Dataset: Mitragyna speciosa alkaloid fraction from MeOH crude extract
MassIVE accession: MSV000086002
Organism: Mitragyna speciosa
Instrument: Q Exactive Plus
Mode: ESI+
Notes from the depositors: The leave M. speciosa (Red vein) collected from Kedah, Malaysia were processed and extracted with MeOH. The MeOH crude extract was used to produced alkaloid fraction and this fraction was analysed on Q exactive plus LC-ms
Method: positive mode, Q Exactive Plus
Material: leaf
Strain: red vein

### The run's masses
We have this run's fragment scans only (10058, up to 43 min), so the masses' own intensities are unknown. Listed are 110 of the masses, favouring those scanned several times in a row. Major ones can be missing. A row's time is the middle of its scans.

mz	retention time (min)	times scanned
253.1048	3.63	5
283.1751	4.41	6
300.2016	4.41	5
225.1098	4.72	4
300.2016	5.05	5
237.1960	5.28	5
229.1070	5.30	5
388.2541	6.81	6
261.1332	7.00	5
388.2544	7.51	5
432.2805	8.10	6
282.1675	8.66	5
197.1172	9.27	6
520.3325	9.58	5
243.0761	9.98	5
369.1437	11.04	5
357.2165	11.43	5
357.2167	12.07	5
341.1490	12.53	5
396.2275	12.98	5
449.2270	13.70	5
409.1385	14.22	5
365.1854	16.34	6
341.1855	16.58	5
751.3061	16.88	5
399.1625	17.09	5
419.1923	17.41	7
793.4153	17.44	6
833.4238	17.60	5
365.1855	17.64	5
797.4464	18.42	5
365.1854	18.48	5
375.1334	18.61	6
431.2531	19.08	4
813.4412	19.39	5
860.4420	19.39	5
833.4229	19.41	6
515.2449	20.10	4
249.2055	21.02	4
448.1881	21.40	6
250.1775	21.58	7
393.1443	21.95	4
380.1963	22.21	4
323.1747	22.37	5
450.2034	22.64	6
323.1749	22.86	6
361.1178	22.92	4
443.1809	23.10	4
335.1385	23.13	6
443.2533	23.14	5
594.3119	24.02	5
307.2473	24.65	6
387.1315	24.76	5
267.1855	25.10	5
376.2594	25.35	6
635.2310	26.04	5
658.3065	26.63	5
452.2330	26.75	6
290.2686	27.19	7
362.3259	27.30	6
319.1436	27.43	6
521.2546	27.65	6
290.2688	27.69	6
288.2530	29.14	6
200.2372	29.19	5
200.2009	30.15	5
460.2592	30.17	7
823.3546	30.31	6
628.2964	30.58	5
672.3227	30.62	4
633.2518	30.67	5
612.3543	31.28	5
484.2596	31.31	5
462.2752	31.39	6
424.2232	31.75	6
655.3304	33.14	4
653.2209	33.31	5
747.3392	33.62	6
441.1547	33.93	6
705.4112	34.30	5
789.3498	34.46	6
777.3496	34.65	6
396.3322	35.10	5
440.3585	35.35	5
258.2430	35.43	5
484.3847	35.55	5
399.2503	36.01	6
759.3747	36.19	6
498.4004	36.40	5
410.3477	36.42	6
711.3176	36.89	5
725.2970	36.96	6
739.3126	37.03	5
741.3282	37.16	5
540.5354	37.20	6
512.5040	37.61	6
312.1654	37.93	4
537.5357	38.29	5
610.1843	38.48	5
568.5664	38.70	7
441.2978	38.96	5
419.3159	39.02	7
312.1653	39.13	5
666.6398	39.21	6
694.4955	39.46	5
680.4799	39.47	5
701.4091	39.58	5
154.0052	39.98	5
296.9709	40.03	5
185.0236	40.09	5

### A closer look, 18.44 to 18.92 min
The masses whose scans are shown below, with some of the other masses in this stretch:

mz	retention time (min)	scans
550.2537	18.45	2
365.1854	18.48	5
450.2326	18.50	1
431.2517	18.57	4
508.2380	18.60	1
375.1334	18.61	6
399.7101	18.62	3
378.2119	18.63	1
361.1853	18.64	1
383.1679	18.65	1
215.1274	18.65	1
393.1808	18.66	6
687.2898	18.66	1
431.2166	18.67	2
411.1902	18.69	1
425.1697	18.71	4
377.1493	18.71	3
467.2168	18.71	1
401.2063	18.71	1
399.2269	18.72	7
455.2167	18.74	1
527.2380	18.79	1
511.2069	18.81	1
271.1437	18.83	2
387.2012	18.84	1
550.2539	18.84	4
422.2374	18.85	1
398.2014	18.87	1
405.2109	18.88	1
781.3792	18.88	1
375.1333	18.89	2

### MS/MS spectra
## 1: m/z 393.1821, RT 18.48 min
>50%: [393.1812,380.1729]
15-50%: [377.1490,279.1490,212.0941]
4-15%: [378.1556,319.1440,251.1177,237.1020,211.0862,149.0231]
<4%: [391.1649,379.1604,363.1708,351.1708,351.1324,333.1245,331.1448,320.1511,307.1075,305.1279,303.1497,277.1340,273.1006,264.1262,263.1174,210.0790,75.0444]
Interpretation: The ion is C23H25N2O4+.
Peak formulas, by exact mass: 75.0444 = C3H7O2+; 149.0231 = C8H5O3+; 211.0862 = C13H11N2O+ (loss of C10H14O3); 212.0941 = C13H12N2O+•; 237.1020 = C15H13N2O+ (loss of C8H12O3); 251.1177 = C16H15N2O+ (loss of C7H10O3); 263.1174 = C17H15N2O+ (loss of C6H10O3); 279.1490 = C18H19N2O+ (loss of C5H6O3); 303.1497 = C20H19N2O+ (loss of C3H6O3); 307.1075 = C18H15N2O3+ (loss of C5H10O); 319.1440 = C20H19N2O2+ (loss of C3H6O2); 331.1448 = C21H19N2O2+ (loss of C2H6O2); 333.1245 = C20H17N2O3+ (loss of C3H8O); 351.1708 = C21H23N2O3+ (loss of C2H2O); 363.1708 = C22H23N2O3+ (loss of CH2O); 377.1490 = C22H21N2O4+ (loss of CH4); 378.1556 = C22H22N2O4+•; 380.1729 = C22H24N2O4+•; 393.1812 = C23H25N2O4+ (precursor)

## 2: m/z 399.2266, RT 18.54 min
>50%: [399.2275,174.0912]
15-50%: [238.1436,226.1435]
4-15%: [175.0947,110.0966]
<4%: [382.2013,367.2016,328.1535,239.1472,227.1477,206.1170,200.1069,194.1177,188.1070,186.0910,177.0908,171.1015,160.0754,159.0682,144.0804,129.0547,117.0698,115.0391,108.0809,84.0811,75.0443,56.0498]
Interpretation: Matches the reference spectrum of Mitragynine. Formula C23H30N2O4, ion [M+H]+, structure C(=COC)(C(=O)OC)C1CC2c3[nH]c4cccc(OC)c4c3CCN2CC1CC. No standard was run, so an isomer is possible. (Corynanthean-type alkaloids).
Peak formulas, by exact mass: 84.0811 = C5H10N+ tetrahydropyridinium (piperidine type); 108.0809 = C7H10N+; 110.0966 = C7H12N+; 129.0547 = C6H9O3+; 144.0804 = C10H10N+; 160.0754 = C10H10NO+; 171.1015 = C9H15O3+; 174.0912 = C11H12NO+; 186.0910 = C12H12NO+; 188.1070 = C12H14NO+; 194.1177 = C11H16NO2+; 200.1069 = C13H14NO+ (loss of C10H17NO3); 206.1170 = C12H16NO2+ (loss of C11H15NO2); 226.1435 = C12H20NO3+ (loss of C11H11NO); 238.1436 = C13H20NO3+ (loss of C10H11NO); 328.1535 = C19H22NO4+ (loss of C4H9N); 367.2016 = C22H27N2O3+ (loss of CH4O); 399.2275 = C23H31N2O4+ (precursor)

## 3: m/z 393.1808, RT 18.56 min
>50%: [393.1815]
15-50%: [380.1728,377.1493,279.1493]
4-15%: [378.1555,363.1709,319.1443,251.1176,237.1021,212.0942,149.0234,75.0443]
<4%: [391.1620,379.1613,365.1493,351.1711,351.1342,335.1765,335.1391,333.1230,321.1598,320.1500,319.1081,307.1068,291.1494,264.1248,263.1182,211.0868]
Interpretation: The ion is C23H25N2O4+.
Peak formulas, by exact mass: 75.0443 = C3H7O2+; 149.0234 = C8H5O3+; 211.0868 = C13H11N2O+ (loss of C10H14O3); 212.0942 = C13H12N2O+•; 237.1021 = C15H13N2O+ (loss of C8H12O3); 251.1176 = C16H15N2O+ (loss of C7H10O3); 263.1182 = C17H15N2O+ (loss of C6H10O3); 264.1248 = C14H18NO4+ (loss of C9H7N); 279.1493 = C18H19N2O+ (loss of C5H6O3); 291.1494 = C19H19N2O+ (loss of C4H6O3); 307.1068 = C18H15N2O3+ (loss of C5H10O); 319.1081 = C19H15N2O3+ (loss of C4H10O); 319.1443 = C20H19N2O2+ (loss of C3H6O2); 321.1598 = C20H21N2O2+ (loss of C3H4O2); 333.1230 = C20H17N2O3+ (loss of C3H8O); 335.1391 = C20H19N2O3+ (loss of C3H6O); 335.1765 = C21H23N2O2+ (loss of C2H2O2); 351.1342 = C20H19N2O4+ (loss of C3H6); 351.1711 = C21H23N2O3+ (loss of C2H2O); 363.1709 = C22H23N2O3+ (loss of CH2O); 365.1493 = C21H21N2O4+ (loss of C2H4); 377.1493 = C22H21N2O4+ (loss of CH4); 380.1728 = C22H24N2O4+•; 393.1815 = C23H25N2O4+ (precursor)

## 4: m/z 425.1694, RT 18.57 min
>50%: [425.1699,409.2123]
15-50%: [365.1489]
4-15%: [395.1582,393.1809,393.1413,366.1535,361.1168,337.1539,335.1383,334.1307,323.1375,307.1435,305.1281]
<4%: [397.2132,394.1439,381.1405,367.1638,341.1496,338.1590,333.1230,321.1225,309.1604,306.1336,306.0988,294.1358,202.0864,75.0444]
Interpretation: Likely formula C23H24N2O6 ([M+H]+, ion C23H25N2O6+).

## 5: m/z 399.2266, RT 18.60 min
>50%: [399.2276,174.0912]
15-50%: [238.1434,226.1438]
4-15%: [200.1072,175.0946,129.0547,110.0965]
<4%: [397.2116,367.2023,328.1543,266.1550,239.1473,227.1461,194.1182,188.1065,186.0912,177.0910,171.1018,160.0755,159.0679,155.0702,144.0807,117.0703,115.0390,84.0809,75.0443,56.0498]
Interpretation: Level 2: Mitragynine | C23H30N2O4 | [M+H]+ | CCC1CN2CCc3c([nH]c4cccc(OC)c34)C2CC1C(=COC)C(=O)OC. Class: Alkaloids and derivatives / Corynanthean-type alkaloids.
Peak formulas, by exact mass: 84.0809 = C5H10N+ tetrahydropyridinium (piperidine type); 110.0965 = C7H12N+; 129.0547 = C6H9O3+; 144.0807 = C10H10N+; 160.0755 = C10H10NO+; 171.1018 = C9H15O3+; 174.0912 = C11H12NO+; 186.0912 = C12H12NO+; 188.1065 = C12H14NO+; 194.1182 = C11H16NO2+; 200.1072 = C13H14NO+ (loss of C10H17NO3); 226.1438 = C12H20NO3+ (loss of C11H11NO); 238.1434 = C13H20NO3+ (loss of C10H11NO); 328.1543 = C19H22NO4+ (loss of C4H9N); 367.2023 = C22H27N2O3+ (loss of CH4O); 399.2276 = C23H31N2O4+ (precursor)

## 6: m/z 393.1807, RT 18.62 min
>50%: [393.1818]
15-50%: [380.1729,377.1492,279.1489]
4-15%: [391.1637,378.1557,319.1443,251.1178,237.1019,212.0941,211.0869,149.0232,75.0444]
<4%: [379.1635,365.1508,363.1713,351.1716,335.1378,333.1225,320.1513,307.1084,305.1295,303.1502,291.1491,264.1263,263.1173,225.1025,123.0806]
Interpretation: The ion is C23H25N2O4+.
Peak formulas, by exact mass: 75.0444 = C3H7O2+; 123.0806 = C8H11O+; 149.0232 = C8H5O3+; 211.0869 = C13H11N2O+ (loss of C10H14O3); 212.0941 = C13H12N2O+•; 225.1025 = C14H13N2O+ (loss of C9H12O3); 237.1019 = C15H13N2O+ (loss of C8H12O3); 251.1178 = C16H15N2O+ (loss of C7H10O3); 263.1173 = C17H15N2O+ (loss of C6H10O3); 279.1489 = C18H19N2O+ (loss of C5H6O3); 291.1491 = C19H19N2O+ (loss of C4H6O3); 303.1502 = C20H19N2O+ (loss of C3H6O3); 305.1295 = C19H17N2O2+ (loss of C4H8O2); 307.1084 = C18H15N2O3+ (loss of C5H10O); 319.1443 = C20H19N2O2+ (loss of C3H6O2); 333.1225 = C20H17N2O3+ (loss of C3H8O); 335.1378 = C20H19N2O3+ (loss of C3H6O); 351.1716 = C21H23N2O3+ (loss of C2H2O); 363.1713 = C22H23N2O3+ (loss of CH2O); 365.1508 = C21H21N2O4+ (loss of C2H4); 377.1492 = C22H21N2O4+ (loss of CH4); 378.1557 = C22H22N2O4+•; 379.1635 = C22H23N2O4+ (loss of CH2); 380.1729 = C22H24N2O4+•; 393.1818 = C23H25N2O4+ (precursor)

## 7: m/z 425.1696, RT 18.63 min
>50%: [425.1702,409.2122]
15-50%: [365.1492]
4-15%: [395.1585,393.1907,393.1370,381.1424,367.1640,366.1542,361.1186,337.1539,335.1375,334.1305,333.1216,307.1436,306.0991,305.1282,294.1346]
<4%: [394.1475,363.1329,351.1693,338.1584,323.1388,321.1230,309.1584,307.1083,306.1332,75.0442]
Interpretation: Likely formula C23H24N2O6 ([M+H]+, ion C23H25N2O6+).
Peak formulas, by exact mass: 75.0442 = C3H7O2+; 294.1346 = C15H20NO5+ (loss of C8H5NO); 305.1282 = C19H17N2O2+ (loss of C4H8O4); 306.0991 = C15H16NO6+ (loss of C8H9N); 307.1436 = C19H19N2O2+ (loss of C4H6O4); 321.1230 = C19H17N2O3+ (loss of C4H8O3); 323.1388 = C19H19N2O3+ (loss of C4H6O3); 334.1305 = C17H20NO6+ (loss of C6H5N); 335.1375 = C20H19N2O3+ (loss of C3H6O3); 337.1539 = C20H21N2O3+ (loss of C3H4O3); 361.1186 = C21H17N2O4+; 363.1329 = C21H19N2O4+ (loss of C2H6O2); 365.1492 = C21H21N2O4+ (loss of C2H4O2); 367.1640 = C21H23N2O4+ (loss of C2H2O2); 395.1585 = C22H23N2O5+ (loss of CH2O); 425.1702 = C23H25N2O6+ (precursor)

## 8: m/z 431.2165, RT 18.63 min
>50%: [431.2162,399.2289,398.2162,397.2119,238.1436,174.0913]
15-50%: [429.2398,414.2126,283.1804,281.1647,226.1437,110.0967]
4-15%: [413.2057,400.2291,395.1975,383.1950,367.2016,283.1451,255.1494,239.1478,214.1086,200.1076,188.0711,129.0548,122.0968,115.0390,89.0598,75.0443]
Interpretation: The ion is C23H31N2O6+. Class: Corynanthean-type alkaloids.
Peak formulas, by exact mass: 75.0443 = C3H7O2+; 110.0967 = C7H12N+; 115.0390 = C5H7O3+; 122.0968 = C8H12N+; 129.0548 = C6H9O3+; 174.0913 = C11H12NO+; 188.0711 = C11H10NO2+; 200.1076 = C13H14NO+; 214.1086 = C10H16NO4+; 226.1437 = C12H20NO3+; 238.1436 = C13H20NO3+ (loss of C10H11NO3); 255.1494 = C16H19N2O+ (loss of C7H12O5); 281.1647 = C18H21N2O+ (loss of C5H10O5); 283.1451 = C17H19N2O2+ (loss of C6H12O4); 283.1804 = C18H23N2O+ (loss of C5H8O5); 367.2016 = C22H27N2O3+ (loss of CH2O2 + H2O); 383.1950 = C22H27N2O4+ (loss of CH4O2); 395.1975 = C23H27N2O4+ (loss of 2 H2O); 413.2057 = C23H29N2O5+ (loss of H2O); 431.2162 = C23H31N2O6+ (precursor)

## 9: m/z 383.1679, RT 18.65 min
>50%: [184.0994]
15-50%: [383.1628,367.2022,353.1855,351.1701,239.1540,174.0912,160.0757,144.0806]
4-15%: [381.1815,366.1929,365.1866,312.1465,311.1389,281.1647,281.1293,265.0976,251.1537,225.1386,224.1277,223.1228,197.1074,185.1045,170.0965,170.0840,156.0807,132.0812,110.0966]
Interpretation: The ion is C17H28NaO8+. Another ion of the same compound would help confirm this. Some main peaks are unassigned, so the spectrum may be mixed.

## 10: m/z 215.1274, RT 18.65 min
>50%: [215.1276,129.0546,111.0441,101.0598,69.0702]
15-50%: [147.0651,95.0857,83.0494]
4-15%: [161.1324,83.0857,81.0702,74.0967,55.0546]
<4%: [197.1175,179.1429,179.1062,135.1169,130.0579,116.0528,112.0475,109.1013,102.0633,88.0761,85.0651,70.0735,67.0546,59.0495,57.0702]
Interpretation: The ion is C11H19O4+.
Peak formulas, by exact mass: 55.0546 = C4H7+ (loss of C7H12O4); 57.0702 = C4H9+ (loss of C7H10O4); 67.0546 = C5H7+ (loss of C6H12O4); 69.0702 = C5H9+ (loss of C6H10O4); 81.0702 = C6H9+ (loss of C5H10O4); 83.0494 = C5H7O+ (loss of C6H12O3); 83.0857 = C6H11+ (loss of C5H8O4); 85.0651 = C5H9O+ (loss of C6H10O3); 95.0857 = C7H11+ (loss of C4H8O4); 101.0598 = C5H9O2+ (loss of C6H10O2); 109.1013 = C8H13+ (loss of C3H6O4); 111.0441 = C6H7O2+ (loss of C5H12O2); 129.0546 = C6H9O3+ (loss of C5H10O); 147.0651 = C6H11O4+ (loss of C5H8); 197.1175 = C11H17O3+ (loss of H2O); 215.1276 = C11H19O4+ (precursor)

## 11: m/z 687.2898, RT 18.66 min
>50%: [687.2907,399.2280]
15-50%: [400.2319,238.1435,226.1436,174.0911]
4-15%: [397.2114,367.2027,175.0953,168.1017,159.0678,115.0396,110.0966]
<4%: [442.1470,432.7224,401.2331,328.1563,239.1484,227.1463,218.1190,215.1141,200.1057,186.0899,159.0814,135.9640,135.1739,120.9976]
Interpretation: Low-mass fragments fit 115.0396 C5H7O3+, 110.0966 C7H12N+. No confident formula. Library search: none.

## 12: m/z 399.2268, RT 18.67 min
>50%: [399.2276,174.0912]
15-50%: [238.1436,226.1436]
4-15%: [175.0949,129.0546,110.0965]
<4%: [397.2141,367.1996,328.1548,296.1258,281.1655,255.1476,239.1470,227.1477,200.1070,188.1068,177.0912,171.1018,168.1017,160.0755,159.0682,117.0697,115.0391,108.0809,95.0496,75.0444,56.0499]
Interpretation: [M+H]+, C23H30N2O4, CCC1CN2CCc3c([nH]c4cccc(OC)c34)C2CC1C(=COC)C(=O)OC, Mitragynine [level 2]. (Alkaloids and derivatives / Corynanthean-type alkaloids).
Peak formulas, by exact mass: 108.0809 = C7H10N+; 110.0965 = C7H12N+; 129.0546 = C6H9O3+; 160.0755 = C10H10NO+; 168.1017 = C9H14NO2+; 171.1018 = C9H15O3+; 174.0912 = C11H12NO+; 188.1068 = C12H14NO+; 200.1070 = C13H14NO+ (loss of C10H17NO3); 226.1436 = C12H20NO3+ (loss of C11H11NO); 238.1436 = C13H20NO3+ (loss of C10H11NO); 328.1548 = C19H22NO4+ (loss of C4H9N); 399.2276 = C23H31N2O4+ (precursor)

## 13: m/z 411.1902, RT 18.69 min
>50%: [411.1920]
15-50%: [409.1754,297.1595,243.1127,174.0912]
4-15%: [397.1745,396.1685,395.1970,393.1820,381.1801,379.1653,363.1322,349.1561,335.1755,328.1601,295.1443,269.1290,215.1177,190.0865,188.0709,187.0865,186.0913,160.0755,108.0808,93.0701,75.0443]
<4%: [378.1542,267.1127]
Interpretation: Best ion formula, uncertain: C23H27N2O5+.
Peak formulas, by exact mass: 75.0443 = C3H7O2+; 93.0701 = C7H9+; 108.0808 = C7H10N+; 160.0755 = C10H10NO+; 174.0912 = C11H12NO+; 186.0913 = C12H12NO+; 187.0865 = C11H11N2O+; 188.0709 = C11H10NO2+; 190.0865 = C11H12NO2+; 215.1177 = C13H15N2O+ (loss of C10H12O4); 243.1127 = C14H15N2O2+ (loss of C9H12O3); 267.1127 = C16H15N2O2+ (loss of C7H12O3); 269.1290 = C16H17N2O2+ (loss of C7H10O3); 295.1443 = C18H19N2O2+ (loss of C5H8O3); 297.1595 = C18H21N2O2+ (loss of C5H6O3); 335.1755 = C21H23N2O2+ (loss of C2H4O3); 349.1561 = C21H21N2O3+ (loss of C2H6O2); 363.1322 = C21H19N2O4+; 379.1653 = C22H23N2O4+ (loss of CH4O); 381.1801 = C22H25N2O4+ (loss of CH2O); 393.1820 = C23H25N2O4+ (loss of H2O); 396.1685 = C22H24N2O5+•; 397.1745 = C22H25N2O5+ (loss of CH2); 411.1920 = C23H27N2O5+ (precursor)

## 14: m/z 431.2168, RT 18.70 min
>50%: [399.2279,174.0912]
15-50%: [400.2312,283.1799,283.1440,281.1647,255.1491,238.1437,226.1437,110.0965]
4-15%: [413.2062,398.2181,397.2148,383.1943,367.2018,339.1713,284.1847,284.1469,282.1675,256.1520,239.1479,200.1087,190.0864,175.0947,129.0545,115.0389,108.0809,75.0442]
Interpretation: Tentatively CCC1CN2CCC3(OO)C(=Nc4cccc(OC)c43)C2CC1C(=COC)C(=O)OC or a related isomer (C23H30N2O6, [M+H]+). Class: Corynanthean-type alkaloids.
Peak formulas, by exact mass: 75.0442 = C3H7O2+; 108.0809 = C7H10N+; 110.0965 = C7H12N+; 115.0389 = C5H7O3+; 129.0545 = C6H9O3+; 174.0912 = C11H12NO+; 190.0864 = C11H12NO2+; 226.1437 = C12H20NO3+; 238.1437 = C13H20NO3+ (loss of C10H11NO3); 255.1491 = C16H19N2O+ (loss of C7H12O5); 281.1647 = C18H21N2O+ (loss of C5H10O5); 283.1440 = C17H19N2O2+ (loss of C6H12O4); 283.1799 = C18H23N2O+ (loss of C5H8O5); 339.1713 = C20H23N2O3+ (loss of C3H8O3); 367.2018 = C22H27N2O3+ (loss of CH2O2 + H2O); 413.2062 = C23H29N2O5+ (loss of H2O)

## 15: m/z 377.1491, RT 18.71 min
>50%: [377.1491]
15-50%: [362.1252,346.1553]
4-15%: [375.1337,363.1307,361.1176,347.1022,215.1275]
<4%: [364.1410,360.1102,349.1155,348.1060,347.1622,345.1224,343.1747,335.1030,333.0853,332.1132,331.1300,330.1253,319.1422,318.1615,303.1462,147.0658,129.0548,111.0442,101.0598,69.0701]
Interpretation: Precursor loses CH4O to 345.1224. Low-mass fragments fit 69.0701 C5H9+. No confident formula. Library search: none.

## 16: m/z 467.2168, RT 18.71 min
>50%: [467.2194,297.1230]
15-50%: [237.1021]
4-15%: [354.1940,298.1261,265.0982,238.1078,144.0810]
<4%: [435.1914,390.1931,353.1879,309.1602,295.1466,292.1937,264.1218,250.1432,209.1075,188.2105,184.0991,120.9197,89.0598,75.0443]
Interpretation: Low-mass fragments fit 144.0810 C10H10N+. Formula candidates: C26H31N2O6+, score 0.46. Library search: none.

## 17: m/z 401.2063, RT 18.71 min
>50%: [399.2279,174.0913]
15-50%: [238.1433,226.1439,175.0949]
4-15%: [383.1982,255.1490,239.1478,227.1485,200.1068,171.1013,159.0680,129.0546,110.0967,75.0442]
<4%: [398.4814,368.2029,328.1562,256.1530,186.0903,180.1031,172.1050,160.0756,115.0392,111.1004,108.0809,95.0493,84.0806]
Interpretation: Best ion formula, uncertain: C22H29N2O5+. Another ion of the same compound would help confirm this.

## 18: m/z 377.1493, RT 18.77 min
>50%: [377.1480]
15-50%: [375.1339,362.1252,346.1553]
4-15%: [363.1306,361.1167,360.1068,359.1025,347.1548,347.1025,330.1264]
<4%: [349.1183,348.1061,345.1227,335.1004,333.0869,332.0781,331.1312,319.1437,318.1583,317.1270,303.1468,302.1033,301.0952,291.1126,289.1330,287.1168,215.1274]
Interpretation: Precursor loses C2H4 to 349.1183, CH4O to 345.1227. No confident formula. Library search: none.

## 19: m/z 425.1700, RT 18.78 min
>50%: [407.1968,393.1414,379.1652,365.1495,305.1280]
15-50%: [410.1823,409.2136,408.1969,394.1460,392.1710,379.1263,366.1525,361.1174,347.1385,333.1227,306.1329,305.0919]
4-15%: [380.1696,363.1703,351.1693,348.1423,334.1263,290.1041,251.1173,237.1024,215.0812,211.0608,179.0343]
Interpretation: Likely formula C23H24N2O6 ([M+H]+, ion C23H25N2O6+).
Peak formulas, by exact mass: 179.0343 = C9H7O4+; 211.0608 = C10H11O5+; 215.0812 = C12H11N2O2+; 237.1024 = C15H13N2O+ (loss of C8H12O5); 251.1173 = C16H15N2O+ (loss of C7H10O5); 290.1041 = C15H16NO5+ (loss of C8H9NO); 305.0919 = C18H13N2O3+ (loss of C5H12O3); 305.1280 = C19H17N2O2+ (loss of C4H8O4); 333.1227 = C20H17N2O3+ (loss of C3H8O3); 347.1385 = C21H19N2O3+ (loss of C2H6O3); 351.1693 = C21H23N2O3+ (loss of C2H2O3); 361.1174 = C21H17N2O4+; 363.1703 = C22H23N2O3+ (loss of CH2O3); 365.1495 = C21H21N2O4+ (loss of C2H4O2); 379.1652 = C22H23N2O4+ (loss of CH2O2)

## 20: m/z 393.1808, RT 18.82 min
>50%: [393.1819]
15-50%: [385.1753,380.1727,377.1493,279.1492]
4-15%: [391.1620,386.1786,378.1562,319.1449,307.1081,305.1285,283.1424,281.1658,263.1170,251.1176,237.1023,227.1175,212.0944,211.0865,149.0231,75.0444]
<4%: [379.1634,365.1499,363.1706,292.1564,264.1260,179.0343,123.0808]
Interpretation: The ion is C23H25N2O4+.
Peak formulas, by exact mass: 75.0444 = C3H7O2+; 123.0808 = C8H11O+; 149.0231 = C8H5O3+; 179.0343 = C9H7O4+; 211.0865 = C13H11N2O+ (loss of C10H14O3); 212.0944 = C13H12N2O+•; 227.1175 = C14H15N2O+ (loss of C9H10O3); 237.1023 = C15H13N2O+ (loss of C8H12O3); 251.1176 = C16H15N2O+ (loss of C7H10O3); 263.1170 = C17H15N2O+ (loss of C6H10O3); 279.1492 = C18H19N2O+ (loss of C5H6O3); 281.1658 = C18H21N2O+ (loss of C5H4O3); 305.1285 = C19H17N2O2+ (loss of C4H8O2); 307.1081 = C18H15N2O3+ (loss of C5H10O); 319.1449 = C20H19N2O2+ (loss of C3H6O2); 363.1706 = C22H23N2O3+ (loss of CH2O); 365.1499 = C21H21N2O4+ (loss of C2H4); 377.1493 = C22H21N2O4+ (loss of CH4); 378.1562 = C22H22N2O4+•; 379.1634 = C22H23N2O4+ (loss of CH2); 380.1727 = C22H24N2O4+•; 393.1819 = C23H25N2O4+ (precursor)

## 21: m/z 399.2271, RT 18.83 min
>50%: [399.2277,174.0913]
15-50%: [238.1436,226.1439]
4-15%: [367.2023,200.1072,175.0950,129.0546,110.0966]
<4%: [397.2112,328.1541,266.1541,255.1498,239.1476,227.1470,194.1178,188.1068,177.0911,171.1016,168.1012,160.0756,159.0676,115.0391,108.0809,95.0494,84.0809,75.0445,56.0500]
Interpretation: Neutral formula C23H30N2O4 ([M+H]+); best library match Mitragynine, SMILES CCC1CN2CCc3c([nH]c4cccc(OC)c34)C2CC1C(=COC)C(=O)OC. Isomers are not excluded. (Alkaloids and derivatives > Corynanthean-type alkaloids).
Peak formulas, by exact mass: 84.0809 = C5H10N+ tetrahydropyridinium (piperidine type); 108.0809 = C7H10N+; 110.0966 = C7H12N+; 129.0546 = C6H9O3+; 160.0756 = C10H10NO+; 168.1012 = C9H14NO2+; 171.1016 = C9H15O3+; 174.0913 = C11H12NO+; 188.1068 = C12H14NO+; 194.1178 = C11H16NO2+; 200.1072 = C13H14NO+ (loss of C10H17NO3); 226.1439 = C12H20NO3+ (loss of C11H11NO); 238.1436 = C13H20NO3+ (loss of C10H11NO); 255.1498 = C16H19N2O+ (loss of C7H12O3); 328.1541 = C19H22NO4+ (loss of C4H9N); 367.2023 = C22H27N2O3+ (loss of CH4O); 399.2277 = C23H31N2O4+ (precursor)

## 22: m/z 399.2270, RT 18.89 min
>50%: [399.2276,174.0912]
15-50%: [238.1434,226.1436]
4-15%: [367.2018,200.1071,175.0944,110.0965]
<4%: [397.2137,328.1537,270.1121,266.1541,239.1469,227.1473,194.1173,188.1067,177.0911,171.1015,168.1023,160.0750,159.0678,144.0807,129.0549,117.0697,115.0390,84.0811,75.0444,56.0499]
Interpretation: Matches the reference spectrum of Mitragynine. Formula C23H30N2O4, ion [M+H]+, structure CCC1CN2CCc3c([nH]c4cccc(OC)c34)C2CC1C(=COC)C(=O)OC. Compound class: Alkaloids and derivatives / Corynanthean-type alkaloids.
Peak formulas, by exact mass: 84.0811 = C5H10N+ tetrahydropyridinium (piperidine type); 110.0965 = C7H12N+; 129.0549 = C6H9O3+; 144.0807 = C10H10N+; 160.0750 = C10H10NO+; 168.1023 = C9H14NO2+; 171.1015 = C9H15O3+; 174.0912 = C11H12NO+; 188.1067 = C12H14NO+; 194.1173 = C11H16NO2+; 200.1071 = C13H14NO+ (loss of C10H17NO3); 226.1436 = C12H20NO3+ (loss of C11H11NO); 238.1434 = C13H20NO3+ (loss of C10H11NO); 270.1121 = C16H16NO3+ (loss of C7H15NO); 328.1537 = C19H22NO4+ (loss of C4H9N); 367.2018 = C22H27N2O3+ (loss of CH4O); 399.2276 = C23H31N2O4+ (precursor)

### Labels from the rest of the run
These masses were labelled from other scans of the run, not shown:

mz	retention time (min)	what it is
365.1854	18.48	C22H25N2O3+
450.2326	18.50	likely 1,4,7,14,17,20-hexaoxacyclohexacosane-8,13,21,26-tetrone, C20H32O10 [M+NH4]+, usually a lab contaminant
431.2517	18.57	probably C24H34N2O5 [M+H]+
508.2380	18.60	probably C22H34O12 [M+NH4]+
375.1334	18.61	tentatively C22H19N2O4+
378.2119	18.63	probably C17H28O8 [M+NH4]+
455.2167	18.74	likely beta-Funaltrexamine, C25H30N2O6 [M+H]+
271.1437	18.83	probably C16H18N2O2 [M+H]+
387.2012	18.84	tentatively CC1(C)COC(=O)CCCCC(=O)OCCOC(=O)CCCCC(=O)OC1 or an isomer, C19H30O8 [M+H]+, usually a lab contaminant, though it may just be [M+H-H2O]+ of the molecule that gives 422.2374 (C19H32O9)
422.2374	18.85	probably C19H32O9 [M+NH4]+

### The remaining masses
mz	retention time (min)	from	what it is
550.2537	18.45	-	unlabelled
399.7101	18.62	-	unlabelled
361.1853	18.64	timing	probably [M+H]+ of the molecule that gives 378.2119 (C17H28O8)
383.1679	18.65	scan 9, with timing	probably [M+Na]+ of the molecule that gives 378.2119 (C17H28O8)
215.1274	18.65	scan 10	C11H19O4+
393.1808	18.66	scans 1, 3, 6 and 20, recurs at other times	C23H25N2O4+ (perhaps background, or a peak's tail)
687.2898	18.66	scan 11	unlabelled
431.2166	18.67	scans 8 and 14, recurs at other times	tentatively CCC1CN2CCC3(OO)C(=Nc4cccc(OC)c43)C2CC1C(=COC)C(=O)OC or an isomer, C23H30N2O6 [M+H]+ (perhaps background, or a peak's tail)
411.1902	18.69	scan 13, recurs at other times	tentatively C23H27N2O5+ (perhaps background, or a peak's tail)
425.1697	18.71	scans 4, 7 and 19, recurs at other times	probably C23H24N2O6 [M+H]+ (perhaps background, or a peak's tail)
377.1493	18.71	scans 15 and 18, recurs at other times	unlabelled (perhaps background, or a peak's tail)
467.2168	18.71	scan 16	unlabelled
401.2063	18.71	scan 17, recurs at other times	tentatively C22H29N2O5+ (perhaps background, or a peak's tail)
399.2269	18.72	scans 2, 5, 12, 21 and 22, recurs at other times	putatively Mitragynine, C23H30N2O4 [M+H]+ (perhaps background, or a peak's tail)
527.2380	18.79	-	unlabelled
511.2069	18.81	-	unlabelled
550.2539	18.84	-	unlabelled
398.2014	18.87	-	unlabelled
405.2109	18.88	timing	probably [M+H]+ of the molecule that gives 422.2374 (C19H32O9)
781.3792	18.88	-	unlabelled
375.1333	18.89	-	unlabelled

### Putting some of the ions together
- At 18.63 min, 3 masses probably come from one molecule, C17H28O8: 378.2119 [M+NH4]+, 361.1853 [M+H]+ and 383.1679 [M+Na]+.
- At 18.85 min, 2 masses probably come from one molecule, C19H32O9: 422.2374 [M+NH4]+ and 405.2109 [M+H]+.